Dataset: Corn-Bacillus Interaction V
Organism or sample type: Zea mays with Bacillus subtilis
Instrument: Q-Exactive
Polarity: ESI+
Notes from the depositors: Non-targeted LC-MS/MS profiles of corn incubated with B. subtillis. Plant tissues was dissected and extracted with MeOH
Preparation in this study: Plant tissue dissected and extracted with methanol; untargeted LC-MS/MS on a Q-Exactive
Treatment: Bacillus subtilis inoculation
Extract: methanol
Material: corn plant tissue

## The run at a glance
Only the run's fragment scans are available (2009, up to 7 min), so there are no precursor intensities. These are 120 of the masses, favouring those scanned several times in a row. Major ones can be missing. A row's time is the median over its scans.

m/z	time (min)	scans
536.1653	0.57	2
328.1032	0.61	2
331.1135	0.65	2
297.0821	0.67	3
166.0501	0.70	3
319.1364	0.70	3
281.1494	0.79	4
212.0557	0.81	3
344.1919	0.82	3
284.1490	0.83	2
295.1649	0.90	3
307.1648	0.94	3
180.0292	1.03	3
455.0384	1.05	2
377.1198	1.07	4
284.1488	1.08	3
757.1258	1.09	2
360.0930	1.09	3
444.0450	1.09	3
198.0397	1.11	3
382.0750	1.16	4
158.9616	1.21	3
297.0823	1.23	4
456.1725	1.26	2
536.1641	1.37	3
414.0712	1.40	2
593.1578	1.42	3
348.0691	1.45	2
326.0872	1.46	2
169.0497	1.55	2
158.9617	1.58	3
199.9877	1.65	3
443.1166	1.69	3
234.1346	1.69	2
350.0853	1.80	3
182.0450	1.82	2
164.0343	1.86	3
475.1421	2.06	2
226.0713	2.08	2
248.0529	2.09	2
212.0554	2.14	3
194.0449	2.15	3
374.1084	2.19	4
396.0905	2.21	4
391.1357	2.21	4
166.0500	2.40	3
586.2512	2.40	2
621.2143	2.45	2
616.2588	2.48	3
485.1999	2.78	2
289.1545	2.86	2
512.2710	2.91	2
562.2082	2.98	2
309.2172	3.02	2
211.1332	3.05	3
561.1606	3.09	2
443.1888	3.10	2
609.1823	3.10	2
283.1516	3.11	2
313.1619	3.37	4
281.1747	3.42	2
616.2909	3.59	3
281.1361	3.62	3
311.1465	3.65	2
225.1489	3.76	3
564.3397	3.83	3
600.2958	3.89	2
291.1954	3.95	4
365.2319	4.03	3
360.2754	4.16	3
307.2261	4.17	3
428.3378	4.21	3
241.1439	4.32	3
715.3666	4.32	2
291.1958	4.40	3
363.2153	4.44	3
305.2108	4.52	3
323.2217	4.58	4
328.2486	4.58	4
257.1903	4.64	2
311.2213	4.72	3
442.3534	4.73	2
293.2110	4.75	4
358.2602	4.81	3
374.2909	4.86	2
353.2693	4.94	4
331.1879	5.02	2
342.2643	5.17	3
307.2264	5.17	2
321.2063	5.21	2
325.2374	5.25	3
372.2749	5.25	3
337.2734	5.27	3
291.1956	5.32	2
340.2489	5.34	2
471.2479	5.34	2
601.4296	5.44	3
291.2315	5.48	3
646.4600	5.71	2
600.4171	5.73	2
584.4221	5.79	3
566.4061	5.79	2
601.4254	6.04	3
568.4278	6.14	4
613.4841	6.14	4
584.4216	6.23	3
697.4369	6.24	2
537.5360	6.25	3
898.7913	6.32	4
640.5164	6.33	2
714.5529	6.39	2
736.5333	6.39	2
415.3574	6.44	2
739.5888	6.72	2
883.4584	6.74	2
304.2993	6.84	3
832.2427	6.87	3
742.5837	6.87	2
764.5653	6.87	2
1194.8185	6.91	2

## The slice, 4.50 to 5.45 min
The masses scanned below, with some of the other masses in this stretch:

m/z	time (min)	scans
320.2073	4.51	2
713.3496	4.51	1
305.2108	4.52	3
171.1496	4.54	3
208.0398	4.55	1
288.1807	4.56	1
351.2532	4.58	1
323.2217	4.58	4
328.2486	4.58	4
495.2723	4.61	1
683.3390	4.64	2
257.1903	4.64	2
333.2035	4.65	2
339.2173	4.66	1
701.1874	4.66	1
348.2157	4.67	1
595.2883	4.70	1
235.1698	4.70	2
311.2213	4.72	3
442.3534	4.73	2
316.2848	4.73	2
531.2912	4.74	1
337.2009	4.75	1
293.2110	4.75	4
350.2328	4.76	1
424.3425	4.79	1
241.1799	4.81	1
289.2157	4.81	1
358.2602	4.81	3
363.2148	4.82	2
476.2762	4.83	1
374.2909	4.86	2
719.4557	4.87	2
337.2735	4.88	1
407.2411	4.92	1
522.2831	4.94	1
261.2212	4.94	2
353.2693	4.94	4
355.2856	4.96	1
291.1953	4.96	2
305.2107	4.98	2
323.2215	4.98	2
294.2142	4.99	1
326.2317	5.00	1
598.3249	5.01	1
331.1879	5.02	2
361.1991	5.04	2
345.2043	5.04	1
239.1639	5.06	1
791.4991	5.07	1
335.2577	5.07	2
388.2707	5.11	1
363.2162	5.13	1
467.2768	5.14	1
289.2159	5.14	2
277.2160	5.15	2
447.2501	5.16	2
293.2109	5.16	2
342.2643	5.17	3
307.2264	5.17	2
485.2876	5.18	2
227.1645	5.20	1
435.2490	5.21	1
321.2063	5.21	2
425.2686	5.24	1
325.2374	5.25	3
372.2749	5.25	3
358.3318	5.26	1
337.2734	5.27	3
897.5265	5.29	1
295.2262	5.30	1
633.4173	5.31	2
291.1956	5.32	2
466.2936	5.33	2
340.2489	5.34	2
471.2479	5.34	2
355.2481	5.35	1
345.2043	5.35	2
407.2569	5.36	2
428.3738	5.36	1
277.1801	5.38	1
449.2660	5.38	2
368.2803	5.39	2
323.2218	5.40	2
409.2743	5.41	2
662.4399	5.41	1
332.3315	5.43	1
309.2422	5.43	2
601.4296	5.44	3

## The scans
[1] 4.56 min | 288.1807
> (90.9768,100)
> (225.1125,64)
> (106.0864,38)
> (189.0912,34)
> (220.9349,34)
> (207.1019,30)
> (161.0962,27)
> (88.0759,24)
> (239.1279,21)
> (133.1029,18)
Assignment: Tentative composition C14H26NO5+. Confidence 0.63.
Assigned peaks:
- m/z 88.0759 C4H10NO+
- m/z 106.0864 C4H12NO2+ (loss of C10H14O3)
- m/z 161.0962 C11H13O+
- m/z 189.0912 C12H13O2+
- m/z 207.1019 C12H15O3+
- m/z 225.1125 C12H17O4+
- m/z 239.1279 C13H19O4+

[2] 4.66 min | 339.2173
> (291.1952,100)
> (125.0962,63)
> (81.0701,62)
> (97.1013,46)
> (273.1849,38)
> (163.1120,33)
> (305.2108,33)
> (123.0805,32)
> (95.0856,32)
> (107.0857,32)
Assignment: Composition C19H31O5+; not identified further. Confidence 1.00.
Assigned peaks:
- m/z 81.0701 C6H9+
- m/z 95.0856 C7H11+
- m/z 97.1013 C7H13+
- m/z 107.0857 C8H11+
- m/z 123.0805 C8H11O+
- m/z 125.0962 C8H13O+
- m/z 163.1120 C11H15O+ (loss of C8H16O4)
- m/z 273.1849 C18H25O2+
- m/z 291.1952 C18H27O3+ (loss of CH4O2)

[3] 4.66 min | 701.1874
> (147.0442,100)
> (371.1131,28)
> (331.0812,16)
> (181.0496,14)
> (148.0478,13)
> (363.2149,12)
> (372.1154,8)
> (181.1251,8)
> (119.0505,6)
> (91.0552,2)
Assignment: Formula C27H30F2N6O14 ([M+H]+), rings plus double bonds: 15. No structure assigned.
Assigned peaks:
- m/z 119.0505 C5H8FO2+
- m/z 147.0442 C9H7O2+
- m/z 181.0496 C9H9O4+
- m/z 181.1251 C6H15F2N4+

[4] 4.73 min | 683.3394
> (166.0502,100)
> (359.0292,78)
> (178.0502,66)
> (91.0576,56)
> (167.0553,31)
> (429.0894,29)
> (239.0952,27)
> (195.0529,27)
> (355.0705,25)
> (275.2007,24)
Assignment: Unassigned.

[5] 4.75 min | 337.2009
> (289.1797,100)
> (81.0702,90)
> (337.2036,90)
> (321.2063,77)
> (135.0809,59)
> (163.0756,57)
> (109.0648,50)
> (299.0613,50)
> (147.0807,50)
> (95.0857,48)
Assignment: Composition C19H29O5+; not identified further. Confidence 1.00.
Assigned peaks:
- m/z 81.0702 C6H9+
- m/z 95.0857 C7H11+
- m/z 109.0648 C7H9O+
- m/z 135.0809 C9H11O+
- m/z 147.0807 C10H11O+ (loss of C9H18O4)
- m/z 163.0756 C10H11O2+ (loss of C9H18O3)
- m/z 289.1797 C18H25O3+ (loss of CH4O2)
- m/z 337.2036 C19H29O5+ precursor

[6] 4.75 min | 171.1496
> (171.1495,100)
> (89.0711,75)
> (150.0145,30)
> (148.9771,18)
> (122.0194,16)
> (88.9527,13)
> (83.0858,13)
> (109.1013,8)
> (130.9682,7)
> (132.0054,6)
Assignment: Likely formula C9H18N2O ([M+H]+, ion C9H19N2O+). A better scan would help confirm this. Confidence 0.78.
Assigned peaks:
- m/z 83.0858 C6H11+ (loss of C3H8N2O)
- m/z 89.0711 C3H9N2O+ (loss of C6H10)
- m/z 109.1013 C8H13+ (loss of CH6N2O)
- m/z 171.1495 C9H19N2O+ precursor

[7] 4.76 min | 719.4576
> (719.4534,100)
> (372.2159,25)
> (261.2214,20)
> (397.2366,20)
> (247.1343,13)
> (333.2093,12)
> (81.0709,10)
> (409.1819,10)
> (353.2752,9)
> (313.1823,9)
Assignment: Small ions: 81.0709 C6H9+.

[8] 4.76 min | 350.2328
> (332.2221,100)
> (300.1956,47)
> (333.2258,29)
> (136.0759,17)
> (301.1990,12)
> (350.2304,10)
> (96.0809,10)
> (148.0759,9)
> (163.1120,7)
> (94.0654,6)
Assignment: Composition C20H32NO4+; not identified further. Confidence 1.00.
Assigned peaks:
- m/z 94.0654 C6H8N+
- m/z 96.0809 C6H10N+
- m/z 136.0759 C8H10NO+
- m/z 148.0759 C9H10NO+
- m/z 163.1120 C11H15O+ (loss of C9H17NO3)
- m/z 300.1956 C19H26NO2+
- m/z 332.2221 C20H30NO3+ (loss of H2O)
- m/z 350.2304 C20H32NO4+ precursor

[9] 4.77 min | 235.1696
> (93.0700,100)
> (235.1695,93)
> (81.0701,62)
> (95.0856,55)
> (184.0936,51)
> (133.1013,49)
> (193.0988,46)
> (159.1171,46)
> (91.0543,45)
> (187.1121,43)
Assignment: Composition C15H23O2+; not identified further. Confidence 1.00.
Assigned peaks:
- m/z 81.0701 C6H9+ (loss of C9H14O2)
- m/z 91.0543 C7H7+ (loss of C8H16O2)
- m/z 93.0700 C7H9+ (loss of C8H14O2)
- m/z 95.0856 C7H11+ (loss of C8H12O2)
- m/z 133.1013 C10H13+ (loss of C5H10O2)
- m/z 159.1171 C12H15+ (loss of C3H8O2)
- m/z 187.1121 C13H15O+
- m/z 235.1695 C15H23O2+ precursor

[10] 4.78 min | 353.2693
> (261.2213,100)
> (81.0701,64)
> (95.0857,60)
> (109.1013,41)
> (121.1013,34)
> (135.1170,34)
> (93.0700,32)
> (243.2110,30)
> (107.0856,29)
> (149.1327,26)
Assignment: Composition C21H37O4+; not identified further. Confidence 1.00. Class: Fatty Acyls.
Assigned peaks:
- m/z 81.0701 C6H9+
- m/z 93.0700 C7H9+
- m/z 95.0857 C7H11+
- m/z 107.0856 C8H11+
- m/z 109.1013 C8H13+
- m/z 135.1170 C10H15+
- m/z 149.1327 C11H17+
- m/z 243.2110 C18H27+
- m/z 261.2213 C18H29O+ (loss of C3H8O3)

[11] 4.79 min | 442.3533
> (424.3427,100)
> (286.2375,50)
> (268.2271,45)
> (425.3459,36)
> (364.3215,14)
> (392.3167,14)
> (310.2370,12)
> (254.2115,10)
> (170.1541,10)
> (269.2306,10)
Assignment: Likely formula C25H47NO5 ([M+H]+, ion C25H48NO5+). Confidence 0.95.
Assigned peaks:
- m/z 170.1541 C10H20NO+
- m/z 254.2115 C15H28NO2+ (loss of C10H20O3)
- m/z 268.2271 C16H30NO2+ (loss of C9H18O3)
- m/z 286.2375 C16H32NO3+ (loss of C9H16O2)
- m/z 310.2370 C18H32NO3+ (loss of C7H16O2)
- m/z 364.3215 C23H42NO2+ (loss of C2H6O3)
- m/z 392.3167 C24H42NO3+
- m/z 424.3427 C25H46NO4+ (loss of H2O)

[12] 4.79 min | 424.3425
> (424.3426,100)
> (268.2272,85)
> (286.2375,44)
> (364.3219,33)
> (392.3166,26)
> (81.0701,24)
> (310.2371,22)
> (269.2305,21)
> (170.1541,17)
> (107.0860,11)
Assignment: Comes out with scan 11, and the two masses fit one molecule, C25H47NO5, as [M+H]+ there and [M+H-H2O]+ here. That would make the ion C25H46NO4+.
Assigned peaks:
- m/z 81.0701 C6H9+
- m/z 107.0860 C8H11+
- m/z 170.1541 C10H20NO+
- m/z 268.2272 C16H30NO2+ (loss of C9H16O2)
- m/z 286.2375 C16H32NO3+ (loss of C9H14O)
- m/z 310.2371 C18H32NO3+ (loss of C7H14O)
- m/z 364.3219 C23H42NO2+ (loss of C2H4O2)
- m/z 392.3166 C24H42NO3+ (loss of CH4O)
- m/z 424.3426 C25H46NO4+ precursor

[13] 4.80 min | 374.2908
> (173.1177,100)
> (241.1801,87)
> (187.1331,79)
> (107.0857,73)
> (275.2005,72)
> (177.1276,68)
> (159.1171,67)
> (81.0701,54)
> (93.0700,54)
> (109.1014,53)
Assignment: Likely formula C20H36O5 ([M+NH4]+, ion C20H40NO5+). Confidence 0.93.
Assigned peaks:
- m/z 81.0701 C6H9+
- m/z 93.0700 C7H9+
- m/z 107.0857 C8H11+
- m/z 109.1014 C8H13+
- m/z 159.1171 C12H15+
- m/z 173.1177 C9H17O3+
- m/z 177.1276 C12H17O+
- m/z 187.1331 C10H19O3+ (loss of C10H21NO2)
- m/z 241.1801 C14H25O3+ (loss of C6H15NO2)
- m/z 275.2005 C18H27O2+

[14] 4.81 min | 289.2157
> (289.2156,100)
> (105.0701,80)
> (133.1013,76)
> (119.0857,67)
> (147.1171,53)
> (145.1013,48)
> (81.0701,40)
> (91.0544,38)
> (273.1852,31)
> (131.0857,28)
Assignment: Composition C19H29O2+; not identified further. Confidence 1.00.
Assigned peaks:
- m/z 81.0701 C6H9+
- m/z 91.0544 C7H7+ (loss of C12H22O2)
- m/z 105.0701 C8H9+ (loss of C11H20O2)
- m/z 119.0857 C9H11+ (loss of C10H18O2)
- m/z 131.0857 C10H11+ (loss of C9H18O2)
- m/z 133.1013 C10H13+ (loss of C9H16O2)
- m/z 145.1013 C11H13+ (loss of C8H16O2)
- m/z 147.1171 C11H15+ (loss of C8H14O2)
- m/z 273.1852 C18H25O2+ (loss of CH4)
- m/z 289.2156 C19H29O2+ precursor

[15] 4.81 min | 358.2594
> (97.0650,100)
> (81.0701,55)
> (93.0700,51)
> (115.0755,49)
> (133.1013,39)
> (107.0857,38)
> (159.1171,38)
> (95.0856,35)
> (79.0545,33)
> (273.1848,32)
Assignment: Likely formula C19H32O5 ([M+NH4]+, ion C19H36NO5+). Confidence 0.93.
Assigned peaks:
- m/z 79.0545 C6H7+
- m/z 81.0701 C6H9+
- m/z 93.0700 C7H9+
- m/z 95.0856 C7H11+
- m/z 97.0650 C6H9O+
- m/z 107.0857 C8H11+
- m/z 115.0755 C6H11O2+
- m/z 133.1013 C10H13+
- m/z 159.1171 C12H15+
- m/z 273.1848 C18H25O2+

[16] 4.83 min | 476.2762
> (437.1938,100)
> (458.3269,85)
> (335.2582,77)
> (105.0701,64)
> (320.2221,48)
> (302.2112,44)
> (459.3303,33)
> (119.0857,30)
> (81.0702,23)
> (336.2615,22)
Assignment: Fragments are those of a lysophosphatidylethanolamine. Mass fits LPE 18:3, C23H42NO7P, as [M+H]+. The chain is known only by its carbons and double bonds.
Assigned peaks:
- m/z 81.0702 C6H9+
- m/z 105.0701 C8H9+
- m/z 119.0857 C9H11+
- m/z 320.2221 C19H30NO3+
- m/z 335.2582 C21H35O3+ (loss of C2H8NO4P)

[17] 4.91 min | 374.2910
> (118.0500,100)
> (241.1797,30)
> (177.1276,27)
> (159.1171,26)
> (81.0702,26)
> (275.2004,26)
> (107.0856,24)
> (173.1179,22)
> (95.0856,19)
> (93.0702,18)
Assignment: Tentative composition C20H40NO5+. A better scan would help confirm this. Confidence 0.90.
Assigned peaks:
- m/z 81.0702 C6H9+
- m/z 93.0702 C7H9+
- m/z 95.0856 C7H11+
- m/z 107.0856 C8H11+
- m/z 159.1171 C12H15+
- m/z 173.1179 C9H17O3+
- m/z 177.1276 C12H17O+
- m/z 241.1797 C14H25O3+ (loss of C6H15NO2)
- m/z 275.2004 C18H27O2+

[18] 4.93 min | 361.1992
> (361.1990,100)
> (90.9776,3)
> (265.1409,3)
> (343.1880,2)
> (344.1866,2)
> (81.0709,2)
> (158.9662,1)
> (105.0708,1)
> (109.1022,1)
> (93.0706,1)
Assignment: Composition C19H30NaO5+; not identified further. Another ion of the same compound would help confirm this. Confidence 0.90.
Assigned peaks:
- m/z 81.0709 C6H9+
- m/z 93.0706 C7H9+
- m/z 105.0708 C8H9+
- m/z 109.1022 C8H13+
- m/z 265.1409 C13H22NaO4+ (loss of C6H8O)
- m/z 343.1880 C19H28NaO4+ (loss of H2O)
- m/z 361.1990 C19H30NaO5+ precursor

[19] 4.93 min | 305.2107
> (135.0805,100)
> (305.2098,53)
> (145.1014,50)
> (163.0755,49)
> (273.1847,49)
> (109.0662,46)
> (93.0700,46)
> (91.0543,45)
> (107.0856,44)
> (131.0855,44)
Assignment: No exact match. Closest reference: FA 18:3;O2 ([M+H-H2O]+ 293.2111), shifted by +12.0000 (+C). That gives C19H29O3+. The link is tentative.
Assigned peaks:
- m/z 91.0543 C7H7+
- m/z 93.0700 C7H9+
- m/z 107.0856 C8H11+ (loss of C11H18O3)
- m/z 131.0855 C10H11+ (loss of C9H18O3)
- m/z 135.0805 C9H11O+ (loss of C10H18O2)
- m/z 145.1014 C11H13+ (loss of C8H16O3)
- m/z 305.2098 C19H29O3+ precursor

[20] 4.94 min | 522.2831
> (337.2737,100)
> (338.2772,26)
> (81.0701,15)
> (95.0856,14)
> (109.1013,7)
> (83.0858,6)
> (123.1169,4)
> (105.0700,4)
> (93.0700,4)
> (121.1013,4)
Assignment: Composition C24H45NO9P+; not identified further. Confidence 0.99. Class: Glycerophospholipids.
Assigned peaks:
- m/z 81.0701 C6H9+
- m/z 83.0858 C6H11+
- m/z 93.0700 C7H9+
- m/z 95.0856 C7H11+
- m/z 105.0700 C8H9+
- m/z 109.1013 C8H13+
- m/z 123.1169 C9H15+
- m/z 337.2737 C21H37O3+ (loss of C3H8NO6P)

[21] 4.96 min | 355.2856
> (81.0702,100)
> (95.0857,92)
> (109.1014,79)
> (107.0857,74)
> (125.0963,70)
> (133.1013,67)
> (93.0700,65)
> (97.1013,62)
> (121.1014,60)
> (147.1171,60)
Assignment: Composition C21H39O4+; not identified further. Confidence 0.96.
Assigned peaks:
- m/z 81.0702 C6H9+
- m/z 93.0700 C7H9+
- m/z 95.0857 C7H11+
- m/z 97.1013 C7H13+
- m/z 107.0857 C8H11+
- m/z 109.1014 C8H13+
- m/z 125.0963 C8H13O+
- m/z 133.1013 C10H13+
- m/z 147.1171 C11H15+

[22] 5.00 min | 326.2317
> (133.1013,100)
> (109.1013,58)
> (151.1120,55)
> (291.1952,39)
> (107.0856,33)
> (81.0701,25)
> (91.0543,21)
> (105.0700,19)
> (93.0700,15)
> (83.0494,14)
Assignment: Likely formula C18H28O4 ([M+NH4]+, ion C18H32NO4+). Confidence 0.97.
Assigned peaks:
- m/z 81.0701 C6H9+
- m/z 83.0494 C5H7O+
- m/z 91.0543 C7H7+
- m/z 93.0700 C7H9+
- m/z 105.0700 C8H9+
- m/z 107.0856 C8H11+
- m/z 109.1013 C8H13+
- m/z 133.1013 C10H13+ (loss of C8H19NO4)
- m/z 151.1120 C10H15O+ (loss of C8H17NO3)
- m/z 291.1952 C18H27O3+ (loss of H2O + NH3)

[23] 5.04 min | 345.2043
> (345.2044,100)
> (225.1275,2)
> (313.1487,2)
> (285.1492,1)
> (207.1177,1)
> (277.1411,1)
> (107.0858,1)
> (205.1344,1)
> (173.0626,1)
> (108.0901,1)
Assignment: Tentative composition C19H30NaO4+. A better scan would help confirm this.

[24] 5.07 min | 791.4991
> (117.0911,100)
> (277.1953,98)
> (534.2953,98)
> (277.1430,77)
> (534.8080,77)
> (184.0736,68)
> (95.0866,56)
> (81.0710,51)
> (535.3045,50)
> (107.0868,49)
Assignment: Small ions: 95.0866 C7H11+.

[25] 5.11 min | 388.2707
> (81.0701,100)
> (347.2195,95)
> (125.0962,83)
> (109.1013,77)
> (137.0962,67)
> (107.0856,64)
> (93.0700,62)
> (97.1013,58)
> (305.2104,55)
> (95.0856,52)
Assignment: Likely formula C20H34O6 ([M+NH4]+, ion C20H38NO6+). Confidence 0.97.
Assigned peaks:
- m/z 81.0701 C6H9+
- m/z 93.0700 C7H9+
- m/z 95.0856 C7H11+
- m/z 97.1013 C7H13+
- m/z 107.0856 C8H11+
- m/z 109.1013 C8H13+
- m/z 125.0962 C8H13O+
- m/z 137.0962 C9H13O+
- m/z 305.2104 C19H29O3+

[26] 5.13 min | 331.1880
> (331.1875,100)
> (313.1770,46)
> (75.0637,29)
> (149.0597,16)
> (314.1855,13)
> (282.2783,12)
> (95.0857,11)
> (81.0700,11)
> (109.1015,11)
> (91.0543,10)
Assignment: Appears at about the same time as scan 22, and together they fit one molecule, C18H28O4, as [M+NH4]+ there and [M+Na]+ here. That would make the ion C18H28NaO4+.
Assigned peaks:
- m/z 81.0700 C6H9+
- m/z 91.0543 C7H7+
- m/z 95.0857 C7H11+
- m/z 109.1015 C8H13+
- m/z 149.0597 C9H9O2+ (loss of C9H19NaO2)
- m/z 313.1770 C18H26NaO3+ (loss of H2O)
- m/z 314.1855 C18H27NaO3+•
- m/z 331.1875 C18H28NaO4+ precursor

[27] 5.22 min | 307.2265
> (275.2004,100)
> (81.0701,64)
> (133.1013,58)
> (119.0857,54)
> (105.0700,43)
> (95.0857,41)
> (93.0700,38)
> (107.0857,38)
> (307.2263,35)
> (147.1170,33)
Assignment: Composition C19H31O3+; not identified further. Confidence 1.00.
Assigned peaks:
- m/z 81.0701 C6H9+
- m/z 93.0700 C7H9+
- m/z 95.0857 C7H11+
- m/z 105.0700 C8H9+
- m/z 107.0857 C8H11+
- m/z 119.0857 C9H11+ (loss of C10H20O3)
- m/z 133.1013 C10H13+ (loss of C9H18O3)
- m/z 147.1170 C11H15+ (loss of C8H16O3)
- m/z 275.2004 C18H27O2+ (loss of CH4O)
- m/z 307.2263 C19H31O3+ precursor

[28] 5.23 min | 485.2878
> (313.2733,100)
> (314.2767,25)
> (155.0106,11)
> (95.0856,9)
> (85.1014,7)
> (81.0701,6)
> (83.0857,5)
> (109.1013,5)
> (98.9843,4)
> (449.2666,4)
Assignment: [M+H]+ of LPG 16:0, C22H45O9P; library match, given at the level the spectrum supports. Branching and the place of the chain on the backbone are not determined.
Assigned peaks:
- m/z 109.1013 C8H13+
- m/z 155.0106 C3H8O5P+
- m/z 313.2733 C19H37O3+ (loss of C3H9O6P)
- m/z 449.2666 C22H42O7P+ (loss of 2 H2O)

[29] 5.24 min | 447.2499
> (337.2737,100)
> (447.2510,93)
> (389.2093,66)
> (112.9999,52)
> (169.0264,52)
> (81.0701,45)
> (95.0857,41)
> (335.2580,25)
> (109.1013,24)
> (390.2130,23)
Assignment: Likely formula C22H39O7P ([M+H]+, ion C22H40O7P+). Confidence 0.92.
Chance of each structure for C22H39O7P [M+H]+:
- CCC=CCC=CCC=CCCCCCCCC(=O)OCC(O)COP(=O)(O)OC (in silico) (11%)
- CCC=CCC=CCC=CCCCCCCCC(=O)OC(CO)COP(=O)(O)OC (in silico) (4%)
- none of these (85%)
Assigned peaks:
- m/z 81.0701 C6H9+
- m/z 95.0857 C7H11+
- m/z 109.1013 C8H13+
- m/z 112.9999 CH6O4P+
- m/z 169.0264 C4H10O5P+
- m/z 335.2580 C21H35O3+ (loss of CH5O4P)
- m/z 337.2737 C21H37O3+ (loss of CH3O4P)
- m/z 389.2093 C19H34O6P+ (loss of C3H6O)
- m/z 447.2510 C22H40O7P+ precursor

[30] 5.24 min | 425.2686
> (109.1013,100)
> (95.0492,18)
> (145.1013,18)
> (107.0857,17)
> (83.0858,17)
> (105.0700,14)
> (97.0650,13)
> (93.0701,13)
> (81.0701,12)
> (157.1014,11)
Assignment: Composition C27H37O4+; not identified further. Confidence 0.94.
Assigned peaks:
- m/z 81.0701 C6H9+
- m/z 83.0858 C6H11+
- m/z 93.0701 C7H9+
- m/z 95.0492 C6H7O+
- m/z 97.0650 C6H9O+
- m/z 105.0700 C8H9+
- m/z 107.0857 C8H11+
- m/z 109.1013 C8H13+
- m/z 145.1013 C11H13+
- m/z 157.1014 C12H13+

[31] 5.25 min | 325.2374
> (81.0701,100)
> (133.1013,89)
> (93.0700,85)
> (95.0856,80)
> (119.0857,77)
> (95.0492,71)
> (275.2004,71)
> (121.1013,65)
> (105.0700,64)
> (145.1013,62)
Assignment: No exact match. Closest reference: methyl (2E,4E,8E)-7,13-dihydroxy-4,8,12-trimethyltetradeca-2,4,8-trienoate, COC(=O)C=CC(C)=CCC(O)C(C)=CCCC(C)C(C)O ([M+H]+ 311.2217), shifted by +14.0157 (+CH2). Formula C19H32O4, [M+H]+. The scaffold is a hypothesis.
Assigned peaks:
- m/z 81.0701 C6H9+
- m/z 93.0700 C7H9+
- m/z 95.0492 C6H7O+
- m/z 95.0856 C7H11+
- m/z 105.0700 C8H9+
- m/z 119.0857 C9H11+
- m/z 133.1013 C10H13+ (loss of C9H20O4)
- m/z 145.1013 C11H13+
- m/z 275.2004 C18H27O2+

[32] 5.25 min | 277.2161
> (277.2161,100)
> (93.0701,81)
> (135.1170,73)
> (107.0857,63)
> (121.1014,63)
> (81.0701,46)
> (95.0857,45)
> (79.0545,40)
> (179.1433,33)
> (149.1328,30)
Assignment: Composition C18H29O2+; not identified further. Confidence 1.00.
Assigned peaks:
- m/z 79.0545 C6H7+ (loss of C12H22O2)
- m/z 81.0701 C6H9+ (loss of C12H20O2)
- m/z 93.0701 C7H9+ (loss of C11H20O2)
- m/z 95.0857 C7H11+ (loss of C11H18O2)
- m/z 107.0857 C8H11+ (loss of C10H18O2)
- m/z 135.1170 C10H15+ (loss of C8H14O2)
- m/z 149.1328 C11H17+ (loss of C7H12O2)
- m/z 179.1433 C12H19O+ (loss of C6H10O)
- m/z 277.2161 C18H29O2+ precursor

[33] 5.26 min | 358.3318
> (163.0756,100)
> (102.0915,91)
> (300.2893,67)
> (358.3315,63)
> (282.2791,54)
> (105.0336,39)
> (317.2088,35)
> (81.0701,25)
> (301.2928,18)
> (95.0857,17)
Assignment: Likely formula C21H43NO3 ([M+H]+, ion C21H44NO3+). Confidence 0.77.
Assigned peaks:
- m/z 81.0701 C6H9+
- m/z 95.0857 C7H11+
- m/z 102.0915 C5H12NO+
- m/z 282.2791 C18H36NO+ (loss of C3H8O2)
- m/z 300.2893 C18H38NO2+ (loss of C3H6O)
- m/z 358.3315 C21H44NO3+ precursor

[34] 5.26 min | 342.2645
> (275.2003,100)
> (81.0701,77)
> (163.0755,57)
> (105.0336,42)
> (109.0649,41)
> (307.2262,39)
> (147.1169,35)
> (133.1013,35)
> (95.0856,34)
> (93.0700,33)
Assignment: Comes out with scan 31, and together they fit one molecule, C19H32O4, as [M+H]+ there and [M+NH4]+ here. That would make the ion C19H36NO4+.
Assigned peaks:
- m/z 81.0701 C6H9+
- m/z 93.0700 C7H9+
- m/z 95.0856 C7H11+
- m/z 105.0336 C7H5O+
- m/z 109.0649 C7H9O+
- m/z 133.1013 C10H13+
- m/z 147.1169 C11H15+
- m/z 163.0755 C10H11O2+
- m/z 275.2003 C18H27O2+
- m/z 307.2262 C19H31O3+ (loss of H2O + NH3)

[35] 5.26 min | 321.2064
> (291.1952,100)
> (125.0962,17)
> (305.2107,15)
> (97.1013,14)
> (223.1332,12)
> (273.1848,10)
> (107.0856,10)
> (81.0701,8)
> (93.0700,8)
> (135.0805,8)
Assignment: A weak lead: FA 18:5;O2 methyl ester, C19H28O4, [M+H]+. Confidence 0.75.
Assigned peaks:
- m/z 81.0701 C6H9+
- m/z 93.0700 C7H9+
- m/z 97.1013 C7H13+
- m/z 107.0856 C8H11+
- m/z 125.0962 C8H13O+ (loss of C11H16O3)
- m/z 135.0805 C9H11O+ (loss of C10H18O3)
- m/z 223.1332 C13H19O3+ (loss of C6H10O)
- m/z 273.1848 C18H25O2+ (loss of CH4O2)
- m/z 291.1952 C18H27O3+ (loss of CH2O)

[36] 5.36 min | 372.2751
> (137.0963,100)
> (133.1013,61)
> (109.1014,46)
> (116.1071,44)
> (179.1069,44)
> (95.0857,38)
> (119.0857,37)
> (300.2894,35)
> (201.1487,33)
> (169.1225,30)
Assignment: Composition C20H38NO5+; not identified further. Confidence 1.00.
Assigned peaks:
- m/z 95.0857 C7H11+
- m/z 109.1014 C8H13+
- m/z 119.0857 C9H11+
- m/z 133.1013 C10H13+
- m/z 137.0963 C9H13O+
- m/z 169.1225 C10H17O2+
- m/z 179.1069 C11H15O2+
- m/z 201.1487 C11H21O3+ (loss of C9H17NO2)
- m/z 300.2894 C18H38NO2+ (loss of C2O3)

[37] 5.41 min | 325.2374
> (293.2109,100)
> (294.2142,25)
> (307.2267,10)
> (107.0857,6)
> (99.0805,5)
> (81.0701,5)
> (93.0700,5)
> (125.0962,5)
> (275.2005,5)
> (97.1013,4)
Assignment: A weak lead: FA 18:3;O2 methyl ester, C19H32O4, [M+H]+. Confidence 0.51.
Assigned peaks:
- m/z 81.0701 C6H9+
- m/z 93.0700 C7H9+
- m/z 97.1013 C7H13+
- m/z 99.0805 C6H11O+
- m/z 107.0857 C8H11+
- m/z 125.0962 C8H13O+
- m/z 275.2005 C18H27O2+
- m/z 293.2109 C18H29O3+ (loss of CH4O)
- m/z 307.2267 C19H31O3+ (loss of H2O)

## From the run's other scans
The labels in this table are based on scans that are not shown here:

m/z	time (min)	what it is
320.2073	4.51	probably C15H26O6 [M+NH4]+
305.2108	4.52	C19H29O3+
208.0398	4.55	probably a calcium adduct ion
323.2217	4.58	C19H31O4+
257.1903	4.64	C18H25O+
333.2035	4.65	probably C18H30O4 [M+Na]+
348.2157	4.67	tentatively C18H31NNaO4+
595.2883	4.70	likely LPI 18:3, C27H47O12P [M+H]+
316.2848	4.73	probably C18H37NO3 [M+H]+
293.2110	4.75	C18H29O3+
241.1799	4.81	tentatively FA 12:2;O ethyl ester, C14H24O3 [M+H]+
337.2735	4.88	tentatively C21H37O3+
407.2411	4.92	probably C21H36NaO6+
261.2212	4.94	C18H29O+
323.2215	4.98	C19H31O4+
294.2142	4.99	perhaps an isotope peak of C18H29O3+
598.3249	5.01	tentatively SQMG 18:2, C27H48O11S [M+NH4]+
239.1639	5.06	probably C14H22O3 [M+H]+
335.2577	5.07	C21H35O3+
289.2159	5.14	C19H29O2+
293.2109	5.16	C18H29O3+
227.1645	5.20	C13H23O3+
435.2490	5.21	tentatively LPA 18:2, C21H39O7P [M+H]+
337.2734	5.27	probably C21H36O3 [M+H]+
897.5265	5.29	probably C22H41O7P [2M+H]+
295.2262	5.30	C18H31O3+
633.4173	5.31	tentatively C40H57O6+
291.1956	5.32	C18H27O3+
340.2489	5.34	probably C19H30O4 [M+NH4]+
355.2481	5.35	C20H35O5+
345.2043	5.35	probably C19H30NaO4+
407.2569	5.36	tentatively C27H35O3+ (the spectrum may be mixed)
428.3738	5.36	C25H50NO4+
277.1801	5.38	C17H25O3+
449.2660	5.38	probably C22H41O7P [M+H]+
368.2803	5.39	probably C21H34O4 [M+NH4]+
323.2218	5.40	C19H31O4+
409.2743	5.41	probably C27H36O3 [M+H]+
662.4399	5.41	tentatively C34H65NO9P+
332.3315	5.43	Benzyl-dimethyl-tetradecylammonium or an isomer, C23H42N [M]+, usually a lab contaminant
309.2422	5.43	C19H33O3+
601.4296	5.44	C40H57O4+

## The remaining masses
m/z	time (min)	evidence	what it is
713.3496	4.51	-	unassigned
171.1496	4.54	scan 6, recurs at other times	probably C9H18N2O [M+H]+ (perhaps background, or a peak's tail)
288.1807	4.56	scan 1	tentatively C14H26NO5+
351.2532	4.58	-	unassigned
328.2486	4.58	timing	probably [M+NH4]+ of the molecule that gives 333.2035 (C18H30O4)
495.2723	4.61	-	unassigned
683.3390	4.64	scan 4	unassigned
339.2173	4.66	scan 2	C19H31O5+
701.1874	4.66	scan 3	probably C27H30F2N6O14 [M+H]+
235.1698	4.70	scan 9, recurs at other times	C15H23O2+ (perhaps background, or a peak's tail)
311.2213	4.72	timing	probably [M+H]+ of the molecule that gives 333.2035 (C18H30O4)
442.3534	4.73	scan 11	probably C25H47NO5 [M+H]+
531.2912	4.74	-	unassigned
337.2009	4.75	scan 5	C19H29O5+
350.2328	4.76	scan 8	C20H32NO4+
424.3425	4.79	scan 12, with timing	probably [M+H-H2O]+ of the molecule that gives 442.3534 (C25H47NO5)
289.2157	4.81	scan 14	C19H29O2+
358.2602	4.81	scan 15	probably C19H32O5 [M+NH4]+
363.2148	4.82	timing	probably [M+Na]+ of the molecule that gives 358.2602 (C19H32O5)
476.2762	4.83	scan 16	LPE 18:3, C23H42NO7P [M+H]+
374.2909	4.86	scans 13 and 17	probably C20H36O5 [M+NH4]+
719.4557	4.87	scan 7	unassigned
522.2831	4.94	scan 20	C24H45NO9P+
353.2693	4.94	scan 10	C21H37O4+
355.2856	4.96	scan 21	C21H39O4+
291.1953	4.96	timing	probably [M+H-H2O]+ of the molecule that gives 326.2317 (C18H28O4)
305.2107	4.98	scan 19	C19H29O3+
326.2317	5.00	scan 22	probably C18H28O4 [M+NH4]+
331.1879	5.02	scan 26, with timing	probably [M+Na]+ of the molecule that gives 326.2317 (C18H28O4)
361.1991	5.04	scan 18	probably C19H30NaO5+
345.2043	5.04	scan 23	tentatively C19H30NaO4+
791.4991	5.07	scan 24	unassigned
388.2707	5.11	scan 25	probably C20H34O6 [M+NH4]+
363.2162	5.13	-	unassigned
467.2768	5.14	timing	probably [M+H-H2O]+ of the molecule that gives 485.2876 (putatively LPG 16:0)
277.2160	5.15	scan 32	C18H29O2+
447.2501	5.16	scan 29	probably C22H39O7P [M+H]+
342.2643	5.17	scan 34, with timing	probably [M+NH4]+ of the molecule that gives 325.2374 (tentatively FA 18:3;O2 methyl ester)
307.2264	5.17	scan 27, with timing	probably [M+H-H2O]+ of the molecule that gives 325.2374 (tentatively FA 18:3;O2 methyl ester)
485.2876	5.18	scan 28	putatively LPG 16:0, C22H45O9P [M+H]+
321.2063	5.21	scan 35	tentatively FA 18:5;O2 methyl ester, C19H28O4 [M+H]+
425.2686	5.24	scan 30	C27H37O4+
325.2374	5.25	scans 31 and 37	tentatively FA 18:3;O2 methyl ester, C19H32O4 [M+H]+
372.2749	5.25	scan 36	C20H38NO5+
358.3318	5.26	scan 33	probably C21H43NO3 [M+H]+
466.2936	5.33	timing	probably [M+NH4]+ of the molecule that gives 449.2660 (C22H41O7P)
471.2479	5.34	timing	probably [M+Na]+ of the molecule that gives 449.2660 (C22H41O7P)

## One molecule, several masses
- At 4.65 min, 3 masses probably come from one molecule, C18H30O4: 333.2035 [M+Na]+, 311.2213 [M+H]+ and 328.2486 [M+NH4]+.
- At 4.73 min, 2 masses probably come from one molecule, C25H47NO5: 442.3534 [M+H]+ and 424.3425 [M+H-H2O]+.
- At 4.81 min, 2 masses probably come from one molecule, C19H32O5: 358.2602 [M+NH4]+ and 363.2148 [M+Na]+.
- At 5.00 min, 3 masses probably come from one molecule, C18H28O4: 326.2317 [M+NH4]+, 331.1879 [M+Na]+ and 291.1953 [M+H-H2O]+.
- At 5.18 min, 2 masses probably come from one molecule, putatively LPG 16:0 (C22H45O9P): 485.2876 [M+H]+ and 467.2768 [M+H-H2O]+.
- At 5.25 min, 3 masses probably come from one molecule, tentatively FA 18:3;O2 methyl ester (C19H32O4): 325.2374 [M+H]+, 342.2643 [M+NH4]+ and 307.2264 [M+H-H2O]+.
- At 5.38 min, 3 masses probably come from one molecule, C22H41O7P: 449.2660 [M+H]+, 471.2479 [M+Na]+ and 466.2936 [M+NH4]+.